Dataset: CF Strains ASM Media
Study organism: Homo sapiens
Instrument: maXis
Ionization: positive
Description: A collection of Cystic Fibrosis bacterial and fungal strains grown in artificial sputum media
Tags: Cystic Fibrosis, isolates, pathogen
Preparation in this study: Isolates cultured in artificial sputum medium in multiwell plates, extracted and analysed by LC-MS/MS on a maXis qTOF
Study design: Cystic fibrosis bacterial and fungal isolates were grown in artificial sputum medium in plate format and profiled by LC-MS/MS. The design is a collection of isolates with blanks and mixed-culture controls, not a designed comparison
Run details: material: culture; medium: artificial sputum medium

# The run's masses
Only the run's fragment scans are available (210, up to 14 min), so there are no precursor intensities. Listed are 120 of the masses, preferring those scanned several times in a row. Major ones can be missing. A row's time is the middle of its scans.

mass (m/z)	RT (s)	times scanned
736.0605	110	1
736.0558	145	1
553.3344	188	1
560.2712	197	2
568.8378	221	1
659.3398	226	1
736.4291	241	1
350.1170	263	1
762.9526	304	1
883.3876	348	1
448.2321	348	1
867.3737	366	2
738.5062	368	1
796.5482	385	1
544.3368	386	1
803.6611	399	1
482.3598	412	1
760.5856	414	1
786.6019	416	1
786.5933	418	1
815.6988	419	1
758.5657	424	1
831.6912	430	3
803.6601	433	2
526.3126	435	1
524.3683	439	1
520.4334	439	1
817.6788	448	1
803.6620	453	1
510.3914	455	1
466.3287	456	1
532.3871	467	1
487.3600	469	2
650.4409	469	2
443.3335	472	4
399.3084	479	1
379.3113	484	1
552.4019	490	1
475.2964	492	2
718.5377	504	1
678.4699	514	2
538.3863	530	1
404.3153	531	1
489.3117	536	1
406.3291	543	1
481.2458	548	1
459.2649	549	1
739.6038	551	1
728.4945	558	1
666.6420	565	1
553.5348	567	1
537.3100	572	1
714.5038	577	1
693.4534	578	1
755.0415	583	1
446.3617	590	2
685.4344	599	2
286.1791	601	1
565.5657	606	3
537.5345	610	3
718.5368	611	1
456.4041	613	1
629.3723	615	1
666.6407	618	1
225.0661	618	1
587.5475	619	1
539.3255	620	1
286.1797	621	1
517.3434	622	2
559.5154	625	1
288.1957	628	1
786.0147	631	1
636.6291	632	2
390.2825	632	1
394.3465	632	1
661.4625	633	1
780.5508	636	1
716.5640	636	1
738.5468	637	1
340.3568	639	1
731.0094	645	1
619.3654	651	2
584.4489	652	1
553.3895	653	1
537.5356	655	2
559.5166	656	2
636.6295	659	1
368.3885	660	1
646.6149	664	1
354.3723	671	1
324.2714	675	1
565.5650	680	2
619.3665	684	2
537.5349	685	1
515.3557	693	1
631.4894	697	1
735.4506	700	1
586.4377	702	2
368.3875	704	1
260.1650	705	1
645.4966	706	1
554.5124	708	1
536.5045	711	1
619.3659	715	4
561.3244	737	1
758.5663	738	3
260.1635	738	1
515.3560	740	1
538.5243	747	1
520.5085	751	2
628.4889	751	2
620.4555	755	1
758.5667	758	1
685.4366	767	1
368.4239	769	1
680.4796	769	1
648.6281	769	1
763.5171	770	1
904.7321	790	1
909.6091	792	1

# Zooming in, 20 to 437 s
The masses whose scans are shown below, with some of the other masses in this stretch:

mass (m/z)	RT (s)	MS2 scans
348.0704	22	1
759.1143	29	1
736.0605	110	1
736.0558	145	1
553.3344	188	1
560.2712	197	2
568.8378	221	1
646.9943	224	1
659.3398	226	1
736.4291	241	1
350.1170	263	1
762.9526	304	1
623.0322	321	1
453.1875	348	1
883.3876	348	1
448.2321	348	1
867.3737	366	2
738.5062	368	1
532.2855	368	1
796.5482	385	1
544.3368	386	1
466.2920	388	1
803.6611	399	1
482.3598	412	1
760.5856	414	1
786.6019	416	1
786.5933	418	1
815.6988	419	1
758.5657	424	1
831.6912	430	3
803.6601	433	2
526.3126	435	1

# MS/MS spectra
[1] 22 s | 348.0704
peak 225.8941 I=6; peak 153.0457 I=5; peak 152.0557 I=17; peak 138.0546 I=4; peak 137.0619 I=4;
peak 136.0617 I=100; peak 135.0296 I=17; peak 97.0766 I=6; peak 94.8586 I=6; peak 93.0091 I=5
C10H15N5O7P+; most likely C10H14N5O7P as [M+H]+. No structure assigned.
Fragment ions: 97.0766: C5H9N2+

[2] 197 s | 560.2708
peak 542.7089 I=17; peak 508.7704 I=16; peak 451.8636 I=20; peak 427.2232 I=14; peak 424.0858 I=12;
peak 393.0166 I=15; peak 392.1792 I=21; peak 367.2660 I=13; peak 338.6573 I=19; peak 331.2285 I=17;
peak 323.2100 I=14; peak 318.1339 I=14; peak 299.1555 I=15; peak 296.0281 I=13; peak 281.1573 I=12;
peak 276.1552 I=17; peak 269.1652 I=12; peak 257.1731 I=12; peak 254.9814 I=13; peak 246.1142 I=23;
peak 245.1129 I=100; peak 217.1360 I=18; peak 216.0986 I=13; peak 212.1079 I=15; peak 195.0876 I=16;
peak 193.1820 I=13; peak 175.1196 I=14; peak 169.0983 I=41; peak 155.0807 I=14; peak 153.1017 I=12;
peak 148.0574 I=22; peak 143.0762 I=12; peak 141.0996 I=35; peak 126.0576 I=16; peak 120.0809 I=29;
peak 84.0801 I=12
Ion formula probably C27H38N5O8+.
Structure candidates for C27H37N5O8 [M+H]+, most likely first: CC(N)C(=O)N1CCCC1C(=O)NC(Cc1ccccc1)C(=O)N1CCCC1C(=O)NC(CCC(=O)O)C(=O)O 0.13 | other 0.87
Fragment ions: 84.0801: C5H10N+ | 120.0809: C8H10N+ | 153.1017: C8H13N2O+ | 155.0807: C7H11N2O2+ | 169.0983: C8H13N2O2+ | 175.1196: C6H15N4O2+ | 212.1079: C14H14NO+ | 216.0986: C8H14N3O4+ | 245.1129: C10H17N2O5+ | 269.1652: C17H21N2O+ | 276.1552: C11H22N3O5+ | 318.1339: C17H20NO5+ | 331.2285: C21H31O3+ | 427.2232: C24H31N2O5+

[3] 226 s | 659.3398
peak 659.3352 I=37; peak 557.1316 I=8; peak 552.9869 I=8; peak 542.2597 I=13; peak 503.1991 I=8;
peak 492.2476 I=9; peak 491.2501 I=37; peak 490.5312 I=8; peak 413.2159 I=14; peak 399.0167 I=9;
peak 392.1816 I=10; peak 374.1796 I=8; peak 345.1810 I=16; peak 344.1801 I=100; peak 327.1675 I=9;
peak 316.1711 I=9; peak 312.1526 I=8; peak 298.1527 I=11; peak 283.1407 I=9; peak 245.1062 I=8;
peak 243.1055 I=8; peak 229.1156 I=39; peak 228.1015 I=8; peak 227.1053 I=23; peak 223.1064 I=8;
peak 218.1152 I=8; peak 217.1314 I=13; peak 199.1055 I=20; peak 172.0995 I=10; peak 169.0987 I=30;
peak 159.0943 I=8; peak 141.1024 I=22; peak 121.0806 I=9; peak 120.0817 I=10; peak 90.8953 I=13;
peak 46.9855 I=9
C32H47N6O9+; most likely C32H46N6O9 as [M+H]+. No structure assigned. Likely class: Carboxylic acids and derivatives. A better scan would help confirm this.
Structure candidates for C32H46N6O9 [M+H]+, most likely first: CC(N)C(=O)N1CCCC1C(=O)NC(Cc1ccccc1)C(=O)N1CCCC1C(=O)NC(CCC(=O)O)C(=O)NC(C(=O)O)C(C)C (in silico) 0.21 | other 0.79
Fragment ions: 120.0817: C8H10N+ | 141.1024: C7H13N2O+ | 228.1015: C14H14NO2+ | 229.1156: C5H17N4O6+ | 245.1062: C17H13N2+ | 312.1526: C9H22N5O7+ | 392.1816: C19H26N3O6+ | 503.1991: C25H31N2O9+ | 542.2597: C27H36N5O7+ | 659.3352: C32H47N6O9+ precursor

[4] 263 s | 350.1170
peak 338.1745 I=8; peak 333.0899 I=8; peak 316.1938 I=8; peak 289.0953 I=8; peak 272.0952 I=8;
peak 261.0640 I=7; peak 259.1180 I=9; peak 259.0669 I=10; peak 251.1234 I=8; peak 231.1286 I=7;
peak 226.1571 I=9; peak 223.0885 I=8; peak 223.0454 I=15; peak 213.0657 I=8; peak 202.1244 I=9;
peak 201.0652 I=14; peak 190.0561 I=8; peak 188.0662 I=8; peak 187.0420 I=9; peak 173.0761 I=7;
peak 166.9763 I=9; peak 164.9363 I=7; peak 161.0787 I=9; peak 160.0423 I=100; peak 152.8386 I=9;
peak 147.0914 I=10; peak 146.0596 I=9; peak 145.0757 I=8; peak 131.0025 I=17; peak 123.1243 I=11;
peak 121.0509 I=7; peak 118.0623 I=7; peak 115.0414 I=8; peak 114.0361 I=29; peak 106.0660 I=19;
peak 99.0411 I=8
[M+H]+ of C16H19N3O4S; a weak lead is Ampicillin, CC1(C)SC2C(NC(=O)C(N)c3ccccc3)C(=O)N2C1C(=O)O or something close to it.
Fragment ions: 106.0660: C7H8N+ | 114.0361: C5H8NS+ | 121.0509: C4H9O4+ | 145.0757: C9H9N2+ | 146.0596: C9H8NO+ | 147.0914: C9H11N2+ | 160.0423: C6H10NO2S+ | 187.0420: C8H11O3S+ | 188.0662: C6H10N3O4+ | 201.0652: C11H9N2O2+ | 213.0657: C12H9N2O2+ | 251.1234: C13H19N2OS+ (C3HNO3 lost) | 272.0952: C12H18NO4S+ (C4H2N2 lost) | 333.0899: C16H17N2O4S+ (NH3 lost)

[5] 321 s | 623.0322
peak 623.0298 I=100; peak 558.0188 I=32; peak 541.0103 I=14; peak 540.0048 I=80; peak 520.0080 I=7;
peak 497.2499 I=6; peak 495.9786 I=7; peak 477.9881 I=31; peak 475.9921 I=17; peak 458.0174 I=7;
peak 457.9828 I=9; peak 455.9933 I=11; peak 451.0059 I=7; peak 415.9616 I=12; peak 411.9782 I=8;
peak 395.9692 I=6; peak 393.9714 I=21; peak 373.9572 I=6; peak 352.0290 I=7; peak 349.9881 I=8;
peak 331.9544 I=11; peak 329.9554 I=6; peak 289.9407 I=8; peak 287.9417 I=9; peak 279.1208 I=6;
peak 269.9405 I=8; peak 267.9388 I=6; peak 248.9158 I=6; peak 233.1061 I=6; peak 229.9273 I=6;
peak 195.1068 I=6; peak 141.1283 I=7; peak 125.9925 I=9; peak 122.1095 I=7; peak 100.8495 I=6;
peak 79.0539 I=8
Small ions: 141.1283 C9H17O+, 79.0539 C6H7+.

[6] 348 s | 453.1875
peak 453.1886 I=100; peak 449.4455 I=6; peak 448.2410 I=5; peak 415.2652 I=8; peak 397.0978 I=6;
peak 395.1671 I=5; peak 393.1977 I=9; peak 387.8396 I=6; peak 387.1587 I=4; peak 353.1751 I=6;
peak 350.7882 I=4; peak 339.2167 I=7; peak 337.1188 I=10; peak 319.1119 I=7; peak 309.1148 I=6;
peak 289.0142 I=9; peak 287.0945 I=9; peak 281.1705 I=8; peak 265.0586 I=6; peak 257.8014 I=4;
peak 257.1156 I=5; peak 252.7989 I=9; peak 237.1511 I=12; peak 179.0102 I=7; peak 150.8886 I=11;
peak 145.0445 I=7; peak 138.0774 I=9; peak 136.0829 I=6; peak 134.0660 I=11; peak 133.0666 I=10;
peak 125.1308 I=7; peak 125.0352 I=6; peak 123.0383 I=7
Ion formula probably C24H30NaO7+. A better scan would help confirm this.

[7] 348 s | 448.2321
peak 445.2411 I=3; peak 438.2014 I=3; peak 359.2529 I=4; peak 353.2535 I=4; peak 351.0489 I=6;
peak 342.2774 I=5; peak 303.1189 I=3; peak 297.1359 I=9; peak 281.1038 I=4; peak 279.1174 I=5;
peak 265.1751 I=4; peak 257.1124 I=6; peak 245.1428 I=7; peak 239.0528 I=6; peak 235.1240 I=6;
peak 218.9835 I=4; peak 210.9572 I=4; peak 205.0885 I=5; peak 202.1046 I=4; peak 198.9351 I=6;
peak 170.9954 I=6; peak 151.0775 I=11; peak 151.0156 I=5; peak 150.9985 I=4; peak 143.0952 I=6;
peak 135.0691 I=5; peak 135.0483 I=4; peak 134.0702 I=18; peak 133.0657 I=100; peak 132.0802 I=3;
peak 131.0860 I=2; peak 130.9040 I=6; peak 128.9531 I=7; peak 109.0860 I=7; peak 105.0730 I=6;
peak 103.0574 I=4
Ion formula probably C24H34NO7+. Another ion of the same compound would help confirm this.
Fragment ions: 133.0657: C9H9O+

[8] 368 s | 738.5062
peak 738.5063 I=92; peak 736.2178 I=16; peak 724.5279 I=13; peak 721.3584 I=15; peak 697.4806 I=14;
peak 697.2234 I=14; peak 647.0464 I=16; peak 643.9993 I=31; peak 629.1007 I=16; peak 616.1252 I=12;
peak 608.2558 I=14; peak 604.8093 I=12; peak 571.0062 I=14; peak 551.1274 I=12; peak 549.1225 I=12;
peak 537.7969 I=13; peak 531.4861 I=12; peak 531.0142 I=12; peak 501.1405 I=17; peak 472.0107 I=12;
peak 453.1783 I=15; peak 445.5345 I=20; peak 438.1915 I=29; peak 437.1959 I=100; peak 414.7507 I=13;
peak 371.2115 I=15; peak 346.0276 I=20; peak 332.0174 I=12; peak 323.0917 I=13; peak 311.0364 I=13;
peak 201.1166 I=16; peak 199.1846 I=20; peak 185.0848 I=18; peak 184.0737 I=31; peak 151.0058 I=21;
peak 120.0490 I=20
Ion formula probably C41H73NO8P+.

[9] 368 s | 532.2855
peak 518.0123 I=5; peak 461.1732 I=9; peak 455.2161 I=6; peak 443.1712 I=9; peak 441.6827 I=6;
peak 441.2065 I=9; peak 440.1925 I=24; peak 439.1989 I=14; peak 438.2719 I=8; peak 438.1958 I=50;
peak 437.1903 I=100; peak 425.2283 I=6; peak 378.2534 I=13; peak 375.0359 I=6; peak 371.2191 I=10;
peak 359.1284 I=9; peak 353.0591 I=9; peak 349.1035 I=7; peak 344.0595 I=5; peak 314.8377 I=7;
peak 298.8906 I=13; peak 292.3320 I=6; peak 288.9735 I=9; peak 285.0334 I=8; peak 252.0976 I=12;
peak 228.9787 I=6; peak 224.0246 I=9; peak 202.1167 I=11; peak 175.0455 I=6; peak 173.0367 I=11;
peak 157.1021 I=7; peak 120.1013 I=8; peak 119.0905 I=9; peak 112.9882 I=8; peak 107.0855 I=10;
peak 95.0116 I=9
Small ions: 157.1021 C12H13+, 120.1013 C5H14NO2+, 107.0855 C8H11+.

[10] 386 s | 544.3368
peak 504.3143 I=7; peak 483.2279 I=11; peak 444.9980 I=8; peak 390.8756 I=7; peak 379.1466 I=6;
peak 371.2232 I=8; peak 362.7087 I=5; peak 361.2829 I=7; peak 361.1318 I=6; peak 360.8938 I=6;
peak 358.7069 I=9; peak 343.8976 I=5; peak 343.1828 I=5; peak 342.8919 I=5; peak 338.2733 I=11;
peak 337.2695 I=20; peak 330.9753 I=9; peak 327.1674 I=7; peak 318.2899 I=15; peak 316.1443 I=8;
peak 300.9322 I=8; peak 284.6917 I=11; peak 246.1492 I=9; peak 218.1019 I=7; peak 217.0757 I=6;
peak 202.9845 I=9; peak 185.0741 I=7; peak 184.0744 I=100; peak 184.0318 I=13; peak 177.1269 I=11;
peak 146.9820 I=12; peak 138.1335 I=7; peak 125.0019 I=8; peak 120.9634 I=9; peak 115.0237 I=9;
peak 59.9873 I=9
A weak lead: LPC 20:4, C28H50NO7P, [M+H]+. A better scan would help confirm this.
Fragment ions: 177.1269: C12H17O+ | 246.1492: C15H20NO2+

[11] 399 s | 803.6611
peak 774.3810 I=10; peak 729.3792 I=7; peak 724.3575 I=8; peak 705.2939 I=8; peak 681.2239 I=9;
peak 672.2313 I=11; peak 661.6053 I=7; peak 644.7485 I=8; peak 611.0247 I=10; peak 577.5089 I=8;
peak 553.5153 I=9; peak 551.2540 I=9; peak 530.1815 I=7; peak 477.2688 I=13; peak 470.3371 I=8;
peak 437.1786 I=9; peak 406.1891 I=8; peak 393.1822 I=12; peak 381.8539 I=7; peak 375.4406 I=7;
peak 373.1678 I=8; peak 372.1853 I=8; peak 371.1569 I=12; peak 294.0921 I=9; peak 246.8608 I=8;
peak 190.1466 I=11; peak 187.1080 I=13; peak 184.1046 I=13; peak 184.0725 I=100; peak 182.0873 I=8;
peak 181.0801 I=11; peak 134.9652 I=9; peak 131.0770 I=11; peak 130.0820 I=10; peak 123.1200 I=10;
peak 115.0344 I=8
A weak lead: SM 40:0;O4, C45H93N2O8P, [M+H-H2O]+. A better scan would help confirm this.
Fragment ions: 184.0725: C5H15NO4P+ | 187.1080: C8H15N2O3+

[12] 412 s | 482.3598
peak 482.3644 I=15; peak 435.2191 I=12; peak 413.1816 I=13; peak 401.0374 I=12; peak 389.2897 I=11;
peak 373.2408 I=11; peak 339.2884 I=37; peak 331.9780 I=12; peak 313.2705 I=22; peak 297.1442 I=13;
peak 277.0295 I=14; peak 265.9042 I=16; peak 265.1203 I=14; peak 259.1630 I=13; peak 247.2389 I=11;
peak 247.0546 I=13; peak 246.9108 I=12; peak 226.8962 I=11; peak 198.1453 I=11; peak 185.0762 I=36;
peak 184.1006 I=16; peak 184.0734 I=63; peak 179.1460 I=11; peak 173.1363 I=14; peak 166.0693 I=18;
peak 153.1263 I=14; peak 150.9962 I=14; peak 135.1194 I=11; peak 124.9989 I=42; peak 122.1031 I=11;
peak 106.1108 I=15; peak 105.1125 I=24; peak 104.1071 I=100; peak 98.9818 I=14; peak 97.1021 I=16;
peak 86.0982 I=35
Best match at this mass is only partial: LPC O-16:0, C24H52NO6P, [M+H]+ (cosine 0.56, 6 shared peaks). Small ions: 104.1071 C5H14NO+, 97.1021 C7H13+.

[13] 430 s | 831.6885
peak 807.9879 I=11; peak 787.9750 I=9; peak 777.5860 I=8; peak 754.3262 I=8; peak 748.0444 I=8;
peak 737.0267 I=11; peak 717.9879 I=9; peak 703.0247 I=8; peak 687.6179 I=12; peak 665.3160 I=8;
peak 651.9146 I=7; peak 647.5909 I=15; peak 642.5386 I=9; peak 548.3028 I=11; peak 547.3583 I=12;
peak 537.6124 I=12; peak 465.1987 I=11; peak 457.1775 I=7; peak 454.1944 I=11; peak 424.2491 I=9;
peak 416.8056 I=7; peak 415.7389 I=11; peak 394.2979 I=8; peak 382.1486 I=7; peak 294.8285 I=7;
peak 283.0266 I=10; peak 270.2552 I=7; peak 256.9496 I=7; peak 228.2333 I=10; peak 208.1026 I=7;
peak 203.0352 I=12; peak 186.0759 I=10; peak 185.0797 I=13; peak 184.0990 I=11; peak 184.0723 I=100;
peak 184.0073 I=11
A weak lead: SM 42:1;O3, C47H95N2O7P, [M+H]+. A better scan would help confirm this.
Fragment ions: 184.0723: C5H15NO4P+ | 185.0797: C9H13O4+ | 228.2333: C14H30NO+ | 537.6124: C36H77N2+

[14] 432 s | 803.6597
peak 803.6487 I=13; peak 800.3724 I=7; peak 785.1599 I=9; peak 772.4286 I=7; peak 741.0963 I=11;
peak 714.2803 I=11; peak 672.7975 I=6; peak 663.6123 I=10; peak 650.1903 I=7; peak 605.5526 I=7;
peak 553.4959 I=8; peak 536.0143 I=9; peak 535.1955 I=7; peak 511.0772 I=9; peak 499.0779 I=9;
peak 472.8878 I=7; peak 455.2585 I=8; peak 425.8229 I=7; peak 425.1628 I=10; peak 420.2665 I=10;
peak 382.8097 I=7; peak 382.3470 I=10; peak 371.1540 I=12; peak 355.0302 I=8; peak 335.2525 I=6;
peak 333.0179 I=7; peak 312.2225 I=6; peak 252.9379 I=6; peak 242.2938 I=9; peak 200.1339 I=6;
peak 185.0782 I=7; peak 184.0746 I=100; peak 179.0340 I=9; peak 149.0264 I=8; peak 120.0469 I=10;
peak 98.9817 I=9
Ion formula probably C45H92N2O7P+. A better scan would help confirm this.
Fragment ions: 179.0340: C9H7O4+ | 382.3470: C27H44N+ | 553.4959: C33H65N2O4+ | 605.5526: C39H73O4+ | 663.6123: C38H84N2O4P+

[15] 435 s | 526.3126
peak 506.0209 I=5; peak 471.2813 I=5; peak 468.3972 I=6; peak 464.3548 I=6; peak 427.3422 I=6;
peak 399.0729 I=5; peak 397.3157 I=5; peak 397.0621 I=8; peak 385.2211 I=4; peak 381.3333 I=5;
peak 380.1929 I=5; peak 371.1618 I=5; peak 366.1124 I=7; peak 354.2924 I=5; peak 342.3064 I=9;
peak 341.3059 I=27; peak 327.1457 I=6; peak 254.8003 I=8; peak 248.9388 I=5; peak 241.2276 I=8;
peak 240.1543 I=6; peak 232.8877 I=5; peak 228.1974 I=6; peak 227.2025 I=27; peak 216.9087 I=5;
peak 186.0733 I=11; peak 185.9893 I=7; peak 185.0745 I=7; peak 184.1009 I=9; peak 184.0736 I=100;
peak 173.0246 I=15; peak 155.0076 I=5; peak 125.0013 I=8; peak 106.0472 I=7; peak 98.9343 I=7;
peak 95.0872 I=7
A weak lead: LPS 18:0, C24H48NO9P, [M+H]+.
Fragment ions: 184.0736: C5H15NO4P+ | 227.2025: C14H27O2+ | 228.1974: C13H26NO2+ | 341.3059: C21H41O3+

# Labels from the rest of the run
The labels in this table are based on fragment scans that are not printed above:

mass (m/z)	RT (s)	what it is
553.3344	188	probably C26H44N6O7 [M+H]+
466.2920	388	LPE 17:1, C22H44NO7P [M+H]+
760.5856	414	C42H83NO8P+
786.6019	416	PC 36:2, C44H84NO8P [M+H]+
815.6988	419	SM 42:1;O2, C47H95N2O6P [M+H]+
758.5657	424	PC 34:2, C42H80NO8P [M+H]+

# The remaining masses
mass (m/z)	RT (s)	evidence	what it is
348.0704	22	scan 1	probably C10H14N5O7P [M+H]+
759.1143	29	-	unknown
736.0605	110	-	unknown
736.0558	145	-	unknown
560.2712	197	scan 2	tentatively C27H38N5O8+
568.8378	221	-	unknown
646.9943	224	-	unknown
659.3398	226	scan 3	probably C32H46N6O9 [M+H]+
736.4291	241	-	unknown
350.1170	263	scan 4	tentatively Ampicillin or an isomer, C16H19N3O4S [M+H]+
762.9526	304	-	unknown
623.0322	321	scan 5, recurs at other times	unknown (perhaps background, or a peak's tail)
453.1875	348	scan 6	tentatively C24H30NaO7+
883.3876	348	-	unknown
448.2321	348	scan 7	tentatively C24H34NO7+
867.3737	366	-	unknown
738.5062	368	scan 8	tentatively C41H73NO8P+
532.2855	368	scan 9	unknown
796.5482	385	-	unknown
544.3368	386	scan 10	tentatively LPC 20:4, C28H50NO7P [M+H]+
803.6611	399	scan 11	tentatively SM 40:0;O4, C45H93N2O8P [M+H-H2O]+
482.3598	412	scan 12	unknown
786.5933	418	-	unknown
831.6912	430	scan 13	tentatively SM 42:1;O3, C47H95N2O7P [M+H]+
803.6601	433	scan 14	tentatively C45H92N2O7P+
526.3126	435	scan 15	tentatively LPS 18:0, C24H48NO9P [M+H]+